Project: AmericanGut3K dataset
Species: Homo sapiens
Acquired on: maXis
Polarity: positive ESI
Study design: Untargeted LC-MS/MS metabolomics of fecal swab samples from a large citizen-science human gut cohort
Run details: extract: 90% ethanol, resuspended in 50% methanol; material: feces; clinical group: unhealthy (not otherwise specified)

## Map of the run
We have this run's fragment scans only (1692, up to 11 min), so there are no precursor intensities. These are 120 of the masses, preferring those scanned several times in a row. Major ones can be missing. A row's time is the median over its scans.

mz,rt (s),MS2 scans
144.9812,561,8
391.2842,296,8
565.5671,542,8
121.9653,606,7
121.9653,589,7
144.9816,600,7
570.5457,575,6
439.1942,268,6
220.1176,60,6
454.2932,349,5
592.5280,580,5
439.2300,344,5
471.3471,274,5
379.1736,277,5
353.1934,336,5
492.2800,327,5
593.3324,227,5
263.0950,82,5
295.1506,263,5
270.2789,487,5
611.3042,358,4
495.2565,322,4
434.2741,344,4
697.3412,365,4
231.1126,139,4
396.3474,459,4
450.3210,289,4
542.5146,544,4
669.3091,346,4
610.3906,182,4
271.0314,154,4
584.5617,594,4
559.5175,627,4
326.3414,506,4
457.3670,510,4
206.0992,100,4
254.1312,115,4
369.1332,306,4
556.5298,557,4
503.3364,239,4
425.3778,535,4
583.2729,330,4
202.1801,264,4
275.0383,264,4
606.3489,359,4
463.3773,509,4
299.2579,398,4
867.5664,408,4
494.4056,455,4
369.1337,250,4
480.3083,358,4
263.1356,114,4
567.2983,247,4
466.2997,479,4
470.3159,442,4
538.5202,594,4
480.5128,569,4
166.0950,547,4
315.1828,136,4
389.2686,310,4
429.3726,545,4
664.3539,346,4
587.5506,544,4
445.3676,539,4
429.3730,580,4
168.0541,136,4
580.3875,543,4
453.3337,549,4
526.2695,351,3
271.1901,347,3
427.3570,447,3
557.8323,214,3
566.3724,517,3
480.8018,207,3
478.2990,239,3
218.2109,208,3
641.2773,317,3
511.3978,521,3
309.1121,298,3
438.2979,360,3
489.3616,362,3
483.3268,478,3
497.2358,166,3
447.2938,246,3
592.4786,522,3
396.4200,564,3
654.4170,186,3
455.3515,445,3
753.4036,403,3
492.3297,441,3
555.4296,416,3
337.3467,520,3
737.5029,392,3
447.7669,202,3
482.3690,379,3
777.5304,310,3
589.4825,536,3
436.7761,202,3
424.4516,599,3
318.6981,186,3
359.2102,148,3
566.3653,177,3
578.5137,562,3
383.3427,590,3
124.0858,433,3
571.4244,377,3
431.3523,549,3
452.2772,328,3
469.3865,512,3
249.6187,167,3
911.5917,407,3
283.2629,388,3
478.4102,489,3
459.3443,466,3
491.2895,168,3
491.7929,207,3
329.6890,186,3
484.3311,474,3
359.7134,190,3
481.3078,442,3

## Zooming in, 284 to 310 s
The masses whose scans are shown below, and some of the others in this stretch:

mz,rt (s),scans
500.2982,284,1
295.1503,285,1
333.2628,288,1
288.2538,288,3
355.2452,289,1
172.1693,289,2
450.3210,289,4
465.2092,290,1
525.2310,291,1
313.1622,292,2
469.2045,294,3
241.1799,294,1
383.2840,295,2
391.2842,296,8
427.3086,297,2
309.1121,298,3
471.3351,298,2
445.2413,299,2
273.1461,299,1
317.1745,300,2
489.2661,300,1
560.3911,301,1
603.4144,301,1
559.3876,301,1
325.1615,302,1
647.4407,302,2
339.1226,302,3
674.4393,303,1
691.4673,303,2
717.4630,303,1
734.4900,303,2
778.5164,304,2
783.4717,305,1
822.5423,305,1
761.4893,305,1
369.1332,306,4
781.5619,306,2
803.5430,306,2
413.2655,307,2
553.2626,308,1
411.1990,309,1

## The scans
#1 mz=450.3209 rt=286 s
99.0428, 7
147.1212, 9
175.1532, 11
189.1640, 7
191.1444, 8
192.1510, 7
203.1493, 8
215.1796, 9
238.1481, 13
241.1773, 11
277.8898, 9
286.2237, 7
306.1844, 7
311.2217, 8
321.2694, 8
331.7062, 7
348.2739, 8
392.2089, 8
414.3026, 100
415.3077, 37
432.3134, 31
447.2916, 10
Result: The ion is C26H44NO5+.

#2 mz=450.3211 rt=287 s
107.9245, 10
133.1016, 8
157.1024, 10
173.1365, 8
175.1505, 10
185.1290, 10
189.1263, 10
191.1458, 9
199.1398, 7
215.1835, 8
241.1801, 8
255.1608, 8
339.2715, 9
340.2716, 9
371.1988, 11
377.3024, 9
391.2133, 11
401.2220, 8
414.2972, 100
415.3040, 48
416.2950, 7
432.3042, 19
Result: Tentatively glycodeoxycholic acid, CC(CCC(=O)NCC(=O)O)C1CCC2C3CCC4CC(O)CCC4(C)C3CC(O)C12C (C26H43NO5, [M+H]+).

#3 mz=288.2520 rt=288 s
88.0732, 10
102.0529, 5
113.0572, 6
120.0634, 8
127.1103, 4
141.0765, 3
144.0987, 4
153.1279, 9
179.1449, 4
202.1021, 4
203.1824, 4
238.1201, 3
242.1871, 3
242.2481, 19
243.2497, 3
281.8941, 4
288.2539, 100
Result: The ion is C16H34NO3+. This scan alone may not settle the call.

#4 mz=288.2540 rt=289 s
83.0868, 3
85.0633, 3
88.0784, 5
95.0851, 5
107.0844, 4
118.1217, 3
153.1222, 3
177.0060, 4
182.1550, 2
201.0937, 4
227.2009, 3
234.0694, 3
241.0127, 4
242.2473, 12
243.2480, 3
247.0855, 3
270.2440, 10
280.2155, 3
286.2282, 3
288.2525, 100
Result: The ion is C16H34NO3+. This scan alone may not settle the call.

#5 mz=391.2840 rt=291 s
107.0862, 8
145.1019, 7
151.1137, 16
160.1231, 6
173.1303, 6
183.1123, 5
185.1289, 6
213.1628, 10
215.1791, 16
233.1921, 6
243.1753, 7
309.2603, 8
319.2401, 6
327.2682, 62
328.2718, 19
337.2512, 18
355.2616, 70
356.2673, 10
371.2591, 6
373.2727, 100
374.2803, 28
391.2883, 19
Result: Tentatively 12-Ketolithocholic acid, CC(CCC(=O)O)C1CCC2C3CCC4CC(O)CCC4(C)C3CC(=O)C12C or a related isomer (C24H38O4, [M+H]+). (p = 0.51). Likely class: Steroids and steroid derivatives.
Peaks: 213.1628 C16H21+; 215.1791 C16H23+; 319.2401 C24H31+; 327.2682 C23H35O+ (loss of CH2O2 + H2O); 337.2512 C24H33O+ (loss of 3 H2O); 355.2616 C24H35O2+ (loss of 2 H2O); 373.2727 C24H37O3+ (loss of H2O); 374.2803 C24H38O3+•
Ranked candidates for C24H38O4 [M+H]+: 0.11 12-Ketolithocholic acid, CC(CCC(=O)O)C1CCC2C3CCC4CC(O)CCC4(C)C3CC(=O)C12C; 0.08 3beta-Hydroxy-11-oxo-5beta-cholan-24-oic Acid, CC(CCC(=O)O)C1CCC2C3CCC4CC(O)CCC4(C)C3C(=O)CC12C; 0.04 CC(CCC(=O)O)C1CCC2C3CCC4CCCCC4(C)C3C(=O)C(O)C12C; 0.04 3a,7k-chenodeoxy-cholic-acid, CC(CCC(=O)O)C1CCC2C3C(=O)CC4CC(O)CCC4(C)C3CCC12C; 0.73 not listed

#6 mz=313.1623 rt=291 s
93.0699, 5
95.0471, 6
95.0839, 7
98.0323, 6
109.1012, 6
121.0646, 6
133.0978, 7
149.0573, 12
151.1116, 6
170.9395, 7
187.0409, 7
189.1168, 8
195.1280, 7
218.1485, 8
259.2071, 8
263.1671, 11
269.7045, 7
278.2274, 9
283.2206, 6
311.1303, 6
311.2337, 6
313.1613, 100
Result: Best ion formula, uncertain: C14H26NaO6+. This scan alone may not settle the call.

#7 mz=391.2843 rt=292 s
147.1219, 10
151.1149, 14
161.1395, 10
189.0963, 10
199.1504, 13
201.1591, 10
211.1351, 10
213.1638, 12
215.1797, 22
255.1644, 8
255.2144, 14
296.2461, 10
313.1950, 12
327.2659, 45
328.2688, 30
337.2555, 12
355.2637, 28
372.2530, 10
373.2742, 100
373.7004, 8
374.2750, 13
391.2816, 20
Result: Likely formula C24H38O4 ([M+H]+, ion C24H39O4+).

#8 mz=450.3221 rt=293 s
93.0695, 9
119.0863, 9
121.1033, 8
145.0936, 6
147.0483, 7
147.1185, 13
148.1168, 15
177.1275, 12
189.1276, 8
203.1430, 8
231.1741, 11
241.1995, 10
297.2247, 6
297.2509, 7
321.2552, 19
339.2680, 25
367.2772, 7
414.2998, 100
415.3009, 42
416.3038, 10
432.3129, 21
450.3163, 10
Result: Likely formula C26H43NO5 ([M+H]+, ion C26H44NO5+). (p = 0.82). Likely class: Steroids and steroid derivatives.
Peaks: 93.0695 C7H9+; 177.1275 C12H17O+; 189.1276 C13H17O+; 203.1430 C14H19O+; 231.1741 C16H23O+; 321.2552 C24H33+; 339.2680 C24H35O+; 414.2998 C26H40NO3+ (loss of 2 H2O); 450.3163 C26H44NO5+ precursor

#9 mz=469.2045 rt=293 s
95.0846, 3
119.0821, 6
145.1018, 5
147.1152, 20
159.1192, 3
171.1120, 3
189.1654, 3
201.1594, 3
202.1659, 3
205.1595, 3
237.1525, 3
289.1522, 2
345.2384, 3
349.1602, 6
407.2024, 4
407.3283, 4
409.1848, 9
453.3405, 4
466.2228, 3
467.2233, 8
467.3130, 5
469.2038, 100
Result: Best ion formula, uncertain: C21H34NaO10+. This scan alone may not settle the call.

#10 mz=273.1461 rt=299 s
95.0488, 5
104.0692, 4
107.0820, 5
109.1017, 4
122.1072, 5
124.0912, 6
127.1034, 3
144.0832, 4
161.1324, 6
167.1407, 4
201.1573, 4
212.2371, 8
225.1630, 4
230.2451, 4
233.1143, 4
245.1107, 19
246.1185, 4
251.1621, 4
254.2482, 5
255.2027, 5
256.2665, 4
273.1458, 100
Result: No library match. Formula: undetermined. Fragments with one fitting formula: 161.1324 C12H17+, 95.0488 C6H7O+.

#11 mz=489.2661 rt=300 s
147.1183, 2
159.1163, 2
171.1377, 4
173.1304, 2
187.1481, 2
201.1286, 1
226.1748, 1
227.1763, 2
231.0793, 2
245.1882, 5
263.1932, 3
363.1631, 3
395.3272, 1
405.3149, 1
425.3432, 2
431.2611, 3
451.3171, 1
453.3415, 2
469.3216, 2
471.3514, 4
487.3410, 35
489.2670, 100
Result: Best ion formula, uncertain: C22H42NaO10+. This scan alone may not settle the call.

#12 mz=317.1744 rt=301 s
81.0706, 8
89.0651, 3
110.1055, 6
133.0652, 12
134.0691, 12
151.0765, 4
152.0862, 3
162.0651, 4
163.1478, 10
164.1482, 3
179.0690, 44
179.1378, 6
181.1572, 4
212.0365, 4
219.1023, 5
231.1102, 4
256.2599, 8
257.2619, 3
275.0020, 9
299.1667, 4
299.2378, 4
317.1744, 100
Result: Best ion formula, uncertain: C19H25O4+. (p = 0.88).
Peaks: 133.0652 C9H9O+; 163.1478 C12H19+; 179.0690 C10H11O3+; 181.1572 C12H21O+; 317.1744 C19H25O4+ precursor

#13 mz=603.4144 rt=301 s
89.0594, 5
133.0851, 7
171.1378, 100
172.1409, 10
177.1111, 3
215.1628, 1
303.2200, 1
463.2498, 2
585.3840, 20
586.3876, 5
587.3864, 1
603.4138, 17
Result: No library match. Formula candidates: C38H55N2O4+, score 0.73. Fragments with one fitting formula: 171.1378 C10H19O2+.

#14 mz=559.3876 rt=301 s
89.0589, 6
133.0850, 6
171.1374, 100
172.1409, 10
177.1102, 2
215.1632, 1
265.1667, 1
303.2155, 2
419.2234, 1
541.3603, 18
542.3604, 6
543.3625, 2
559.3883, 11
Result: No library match. Formula candidates: C36H51N2O3+, score 0.47. Fragments with one fitting formula: 171.1374 C10H19O2+, 89.0589 C4H9O2+.

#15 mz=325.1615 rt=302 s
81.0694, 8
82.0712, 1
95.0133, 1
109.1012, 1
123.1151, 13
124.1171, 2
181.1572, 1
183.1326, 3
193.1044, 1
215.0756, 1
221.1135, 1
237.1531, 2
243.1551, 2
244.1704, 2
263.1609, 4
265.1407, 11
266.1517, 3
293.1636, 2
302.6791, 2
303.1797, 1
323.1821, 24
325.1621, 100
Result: Best ion formula, uncertain: C15H26NaO6+. This scan alone may not settle the call.

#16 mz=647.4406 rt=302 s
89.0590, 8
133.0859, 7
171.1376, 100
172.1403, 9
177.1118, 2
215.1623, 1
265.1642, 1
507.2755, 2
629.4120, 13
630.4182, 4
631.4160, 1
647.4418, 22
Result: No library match. Formula candidates: C40H59N2O5+, score 0.16. Fragments with one fitting formula: 171.1376 C10H19O2+, 133.0859 C6H13O3+, 89.0590 C4H9O2+.

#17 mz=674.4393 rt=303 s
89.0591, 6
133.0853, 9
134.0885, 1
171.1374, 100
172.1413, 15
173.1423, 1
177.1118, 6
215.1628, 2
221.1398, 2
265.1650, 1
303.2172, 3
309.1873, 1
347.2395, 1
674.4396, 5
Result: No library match. Formula: undetermined. Fragments with one fitting formula: 171.1374 C10H19O2+, 133.0853 C6H13O3+, 89.0591 C4H9O2+.

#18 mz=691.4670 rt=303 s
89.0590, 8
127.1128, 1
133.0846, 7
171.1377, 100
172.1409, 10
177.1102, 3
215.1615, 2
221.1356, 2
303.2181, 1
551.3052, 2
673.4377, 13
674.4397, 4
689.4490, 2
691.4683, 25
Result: Tentatively CCCCCCCC(=O)OCCOCCOCCOCCOCCOCCOCCOCCOCCOCCOCCOCCO (C32H64O14, [M+NH4]+). What was isolated is the M+1 isotope of that ion. (p = 0.57)

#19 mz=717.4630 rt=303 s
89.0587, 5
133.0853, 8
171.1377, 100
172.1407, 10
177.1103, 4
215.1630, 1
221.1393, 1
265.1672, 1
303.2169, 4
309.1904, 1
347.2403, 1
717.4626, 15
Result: [M+H]+ of C34H68O15, probably CCCCCCCC(=O)OCCOCCOCCOCCOCCOCCOCCOCCOCCOCCOCCOCCOCCO. (p = 0.75). Likely class: Fatty Acyls.
Peaks: 89.0587 C4H9O2+; 133.0853 C6H13O3+; 171.1377 C10H19O2+; 717.4626 C34H69O15+ precursor
Ranked candidates for C34H68O15 [M+H]+: 0.75 CCCCCCCC(=O)OCCOCCOCCOCCOCCOCCOCCOCCOCCOCCOCCOCCOCCO; 0.25 not listed

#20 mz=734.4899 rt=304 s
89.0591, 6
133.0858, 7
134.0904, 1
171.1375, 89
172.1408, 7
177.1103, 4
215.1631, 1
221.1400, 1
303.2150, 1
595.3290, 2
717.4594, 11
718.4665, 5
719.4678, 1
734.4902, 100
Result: Comes out with scan 19, and the two masses fit one molecule, C34H68O15, as [M+H]+ there and [M+NH4]+ here. [M+NH4]+ of C34H68O15, probably CCCCCCCC(=O)OCCOCCOCCOCCOCCOCCOCCOCCOCCOCCOCCOCCOCCO. (p = 0.74). Likely class: Fatty Acyls.
Peaks: 89.0591 C4H9O2+; 133.0858 C6H13O3+; 171.1375 C10H19O2+; 717.4594 C34H69O15+ (loss of NH3); 734.4902 C34H72NO15+ precursor
Ranked candidates for C34H68O15 [M+NH4]+: 0.74 CCCCCCCC(=O)OCCOCCOCCOCCOCCOCCOCCOCCOCCOCCOCCOCCOCCO; 0.04 CCCCC(CC)C(=O)OCCOCCOCCOCCOCCOCCOCCOCCOCCOCCOCCOCCOCCO; 0.22 not listed

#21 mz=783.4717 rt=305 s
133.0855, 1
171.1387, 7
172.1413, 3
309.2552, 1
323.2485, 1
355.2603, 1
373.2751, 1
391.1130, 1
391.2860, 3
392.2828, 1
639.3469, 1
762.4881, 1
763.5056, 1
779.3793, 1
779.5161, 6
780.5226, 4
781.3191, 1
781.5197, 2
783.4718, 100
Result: Best ion formula, uncertain: C36H72NaO16+. Another ion of the same compound would help confirm this.

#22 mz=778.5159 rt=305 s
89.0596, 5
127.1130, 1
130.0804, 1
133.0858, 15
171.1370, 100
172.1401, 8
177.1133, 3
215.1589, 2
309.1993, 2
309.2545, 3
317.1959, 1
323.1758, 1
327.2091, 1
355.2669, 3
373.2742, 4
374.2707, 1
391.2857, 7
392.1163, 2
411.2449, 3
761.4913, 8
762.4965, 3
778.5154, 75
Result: [M+NH4]+ of C36H72O16, probably CCCCCCCC(=O)OCCOCCOCCOCCOCCOCCOCCOCCOCCOCCOCCOCCOCCOCCO. (p = 0.71). Likely class: Fatty Acyls.
Peaks: 89.0596 C4H9O2+; 133.0858 C6H13O3+; 171.1370 C10H19O2+; 778.5154 C36H76NO16+ precursor
Ranked candidates for C36H72O16 [M+NH4]+: 0.71 CCCCCCCC(=O)OCCOCCOCCOCCOCCOCCOCCOCCOCCOCCOCCOCCOCCOCCO; 0.04 CCCCC(CC)C(=O)OCCOCCOCCOCCOCCOCCOCCOCCOCCOCCOCCOCCOCCOCCO; 0.25 not listed

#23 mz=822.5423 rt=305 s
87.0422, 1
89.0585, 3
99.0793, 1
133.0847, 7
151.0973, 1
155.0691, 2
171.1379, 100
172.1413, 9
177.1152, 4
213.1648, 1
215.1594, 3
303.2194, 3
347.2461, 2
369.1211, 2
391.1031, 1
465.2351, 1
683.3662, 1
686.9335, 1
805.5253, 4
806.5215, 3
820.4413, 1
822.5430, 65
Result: Best ion formula, uncertain: C38H80NO17+. Another ion of the same compound would help confirm this. (p = 0.53).
Peaks: 133.0847 C6H13O3+; 171.1379 C10H19O2+; 822.5430 C38H80NO17+ precursor

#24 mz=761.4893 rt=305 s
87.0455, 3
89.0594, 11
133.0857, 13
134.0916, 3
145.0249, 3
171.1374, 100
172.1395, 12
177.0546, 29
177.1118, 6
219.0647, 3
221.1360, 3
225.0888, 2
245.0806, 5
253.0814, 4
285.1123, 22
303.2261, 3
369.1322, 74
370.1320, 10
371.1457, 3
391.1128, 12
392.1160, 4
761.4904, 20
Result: Elutes with scan 22, and together they fit one molecule, C36H72O16, as [M+NH4]+ there and [M+H]+ here. That would make the ion C36H73O16+.
Peaks: 89.0594 C4H9O2+; 133.0857 C6H13O3+; 171.1374 C10H19O2+; 177.0546 C10H9O3+; 177.1118 C8H17O4+; 245.0806 C14H13O4+; 369.1322 C21H21O6+; 761.4904 C36H73O16+ precursor

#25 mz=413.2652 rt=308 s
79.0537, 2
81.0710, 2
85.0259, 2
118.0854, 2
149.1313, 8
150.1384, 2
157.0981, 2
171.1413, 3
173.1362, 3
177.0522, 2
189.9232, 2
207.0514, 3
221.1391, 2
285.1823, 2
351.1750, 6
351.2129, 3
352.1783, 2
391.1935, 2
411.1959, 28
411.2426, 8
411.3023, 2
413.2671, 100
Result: Best ion formula, uncertain: C24H38NaO4+. This scan alone may not settle the call.

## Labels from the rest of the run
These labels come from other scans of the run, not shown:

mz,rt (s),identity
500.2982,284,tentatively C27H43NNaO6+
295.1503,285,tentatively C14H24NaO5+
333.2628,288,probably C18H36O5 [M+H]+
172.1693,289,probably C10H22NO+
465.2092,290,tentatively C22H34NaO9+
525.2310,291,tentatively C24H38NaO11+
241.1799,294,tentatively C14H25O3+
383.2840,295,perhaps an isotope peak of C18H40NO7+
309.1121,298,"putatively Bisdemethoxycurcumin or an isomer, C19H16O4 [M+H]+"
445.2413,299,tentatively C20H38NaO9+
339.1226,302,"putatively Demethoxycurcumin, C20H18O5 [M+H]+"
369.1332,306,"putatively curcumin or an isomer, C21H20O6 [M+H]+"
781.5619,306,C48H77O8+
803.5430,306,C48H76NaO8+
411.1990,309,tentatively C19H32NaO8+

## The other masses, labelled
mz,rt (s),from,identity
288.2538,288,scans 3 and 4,probably C16H34NO3+
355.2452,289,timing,probably [M+Na]+ of the molecule that gives 333.2628 (C18H36O5)
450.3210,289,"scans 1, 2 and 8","tentatively glycodeoxycholic acid, C26H43NO5 [M+H]+"
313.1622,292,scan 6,tentatively C14H26NaO6+
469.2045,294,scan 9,tentatively C21H34NaO10+
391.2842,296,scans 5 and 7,"tentatively 12-Ketolithocholic acid or an isomer, C24H38O4 [M+H]+"
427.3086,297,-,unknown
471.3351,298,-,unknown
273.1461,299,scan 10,unknown
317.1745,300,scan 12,tentatively C19H25O4+
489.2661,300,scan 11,tentatively C22H42NaO10+
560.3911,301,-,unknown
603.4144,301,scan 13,unknown
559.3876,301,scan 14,unknown
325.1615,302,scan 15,tentatively C15H26NaO6+
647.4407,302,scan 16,unknown
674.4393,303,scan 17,unknown
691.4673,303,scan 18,perhaps an isotope peak of C32H68NO14+
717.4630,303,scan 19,"likely CCCCCCCC(=O)OCCOCCOCCOCCOCCOCCOCCOCCOCCOCCOCCOCCOCCO, C34H68O15 [M+H]+, usually a lab contaminant"
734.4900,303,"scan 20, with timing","probably [M+NH4]+ of the molecule that gives 717.4630 (C34H68O15), usually a lab contaminant"
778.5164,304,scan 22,"likely CCCCCCCC(=O)OCCOCCOCCOCCOCCOCCOCCOCCOCCOCCOCCOCCOCCOCCO, C36H72O16 [M+NH4]+, usually a lab contaminant"
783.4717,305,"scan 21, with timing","probably [M+Na]+ of the molecule that gives 778.5164 (C36H72O16), usually a lab contaminant"
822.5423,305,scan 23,tentatively C38H80NO17+
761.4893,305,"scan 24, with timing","probably [M+H]+ of the molecule that gives 778.5164 (C36H72O16), usually a lab contaminant"
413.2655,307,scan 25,tentatively C24H38NaO4+
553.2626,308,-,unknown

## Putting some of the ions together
- At 288 s, 2 masses probably come from one molecule, C18H36O5: 333.2628 [M+H]+ and 355.2452 [M+Na]+.
- At 303 s, 2 masses probably come from one molecule, likely CCCCCCCC(=O)OCCOCCOCCOCCOCCOCCOCCOCCOCCOCCOCCOCCOCCO (C34H68O15), usually a lab contaminant: 717.4630 [M+H]+ and 734.4900 [M+NH4]+.
- At 304 s, 3 masses probably come from one molecule, likely CCCCCCCC(=O)OCCOCCOCCOCCOCCOCCOCCOCCOCCOCCOCCOCCOCCOCCO (C36H72O16), usually a lab contaminant: 778.5164 [M+NH4]+, 761.4893 [M+H]+ and 783.4717 [M+Na]+.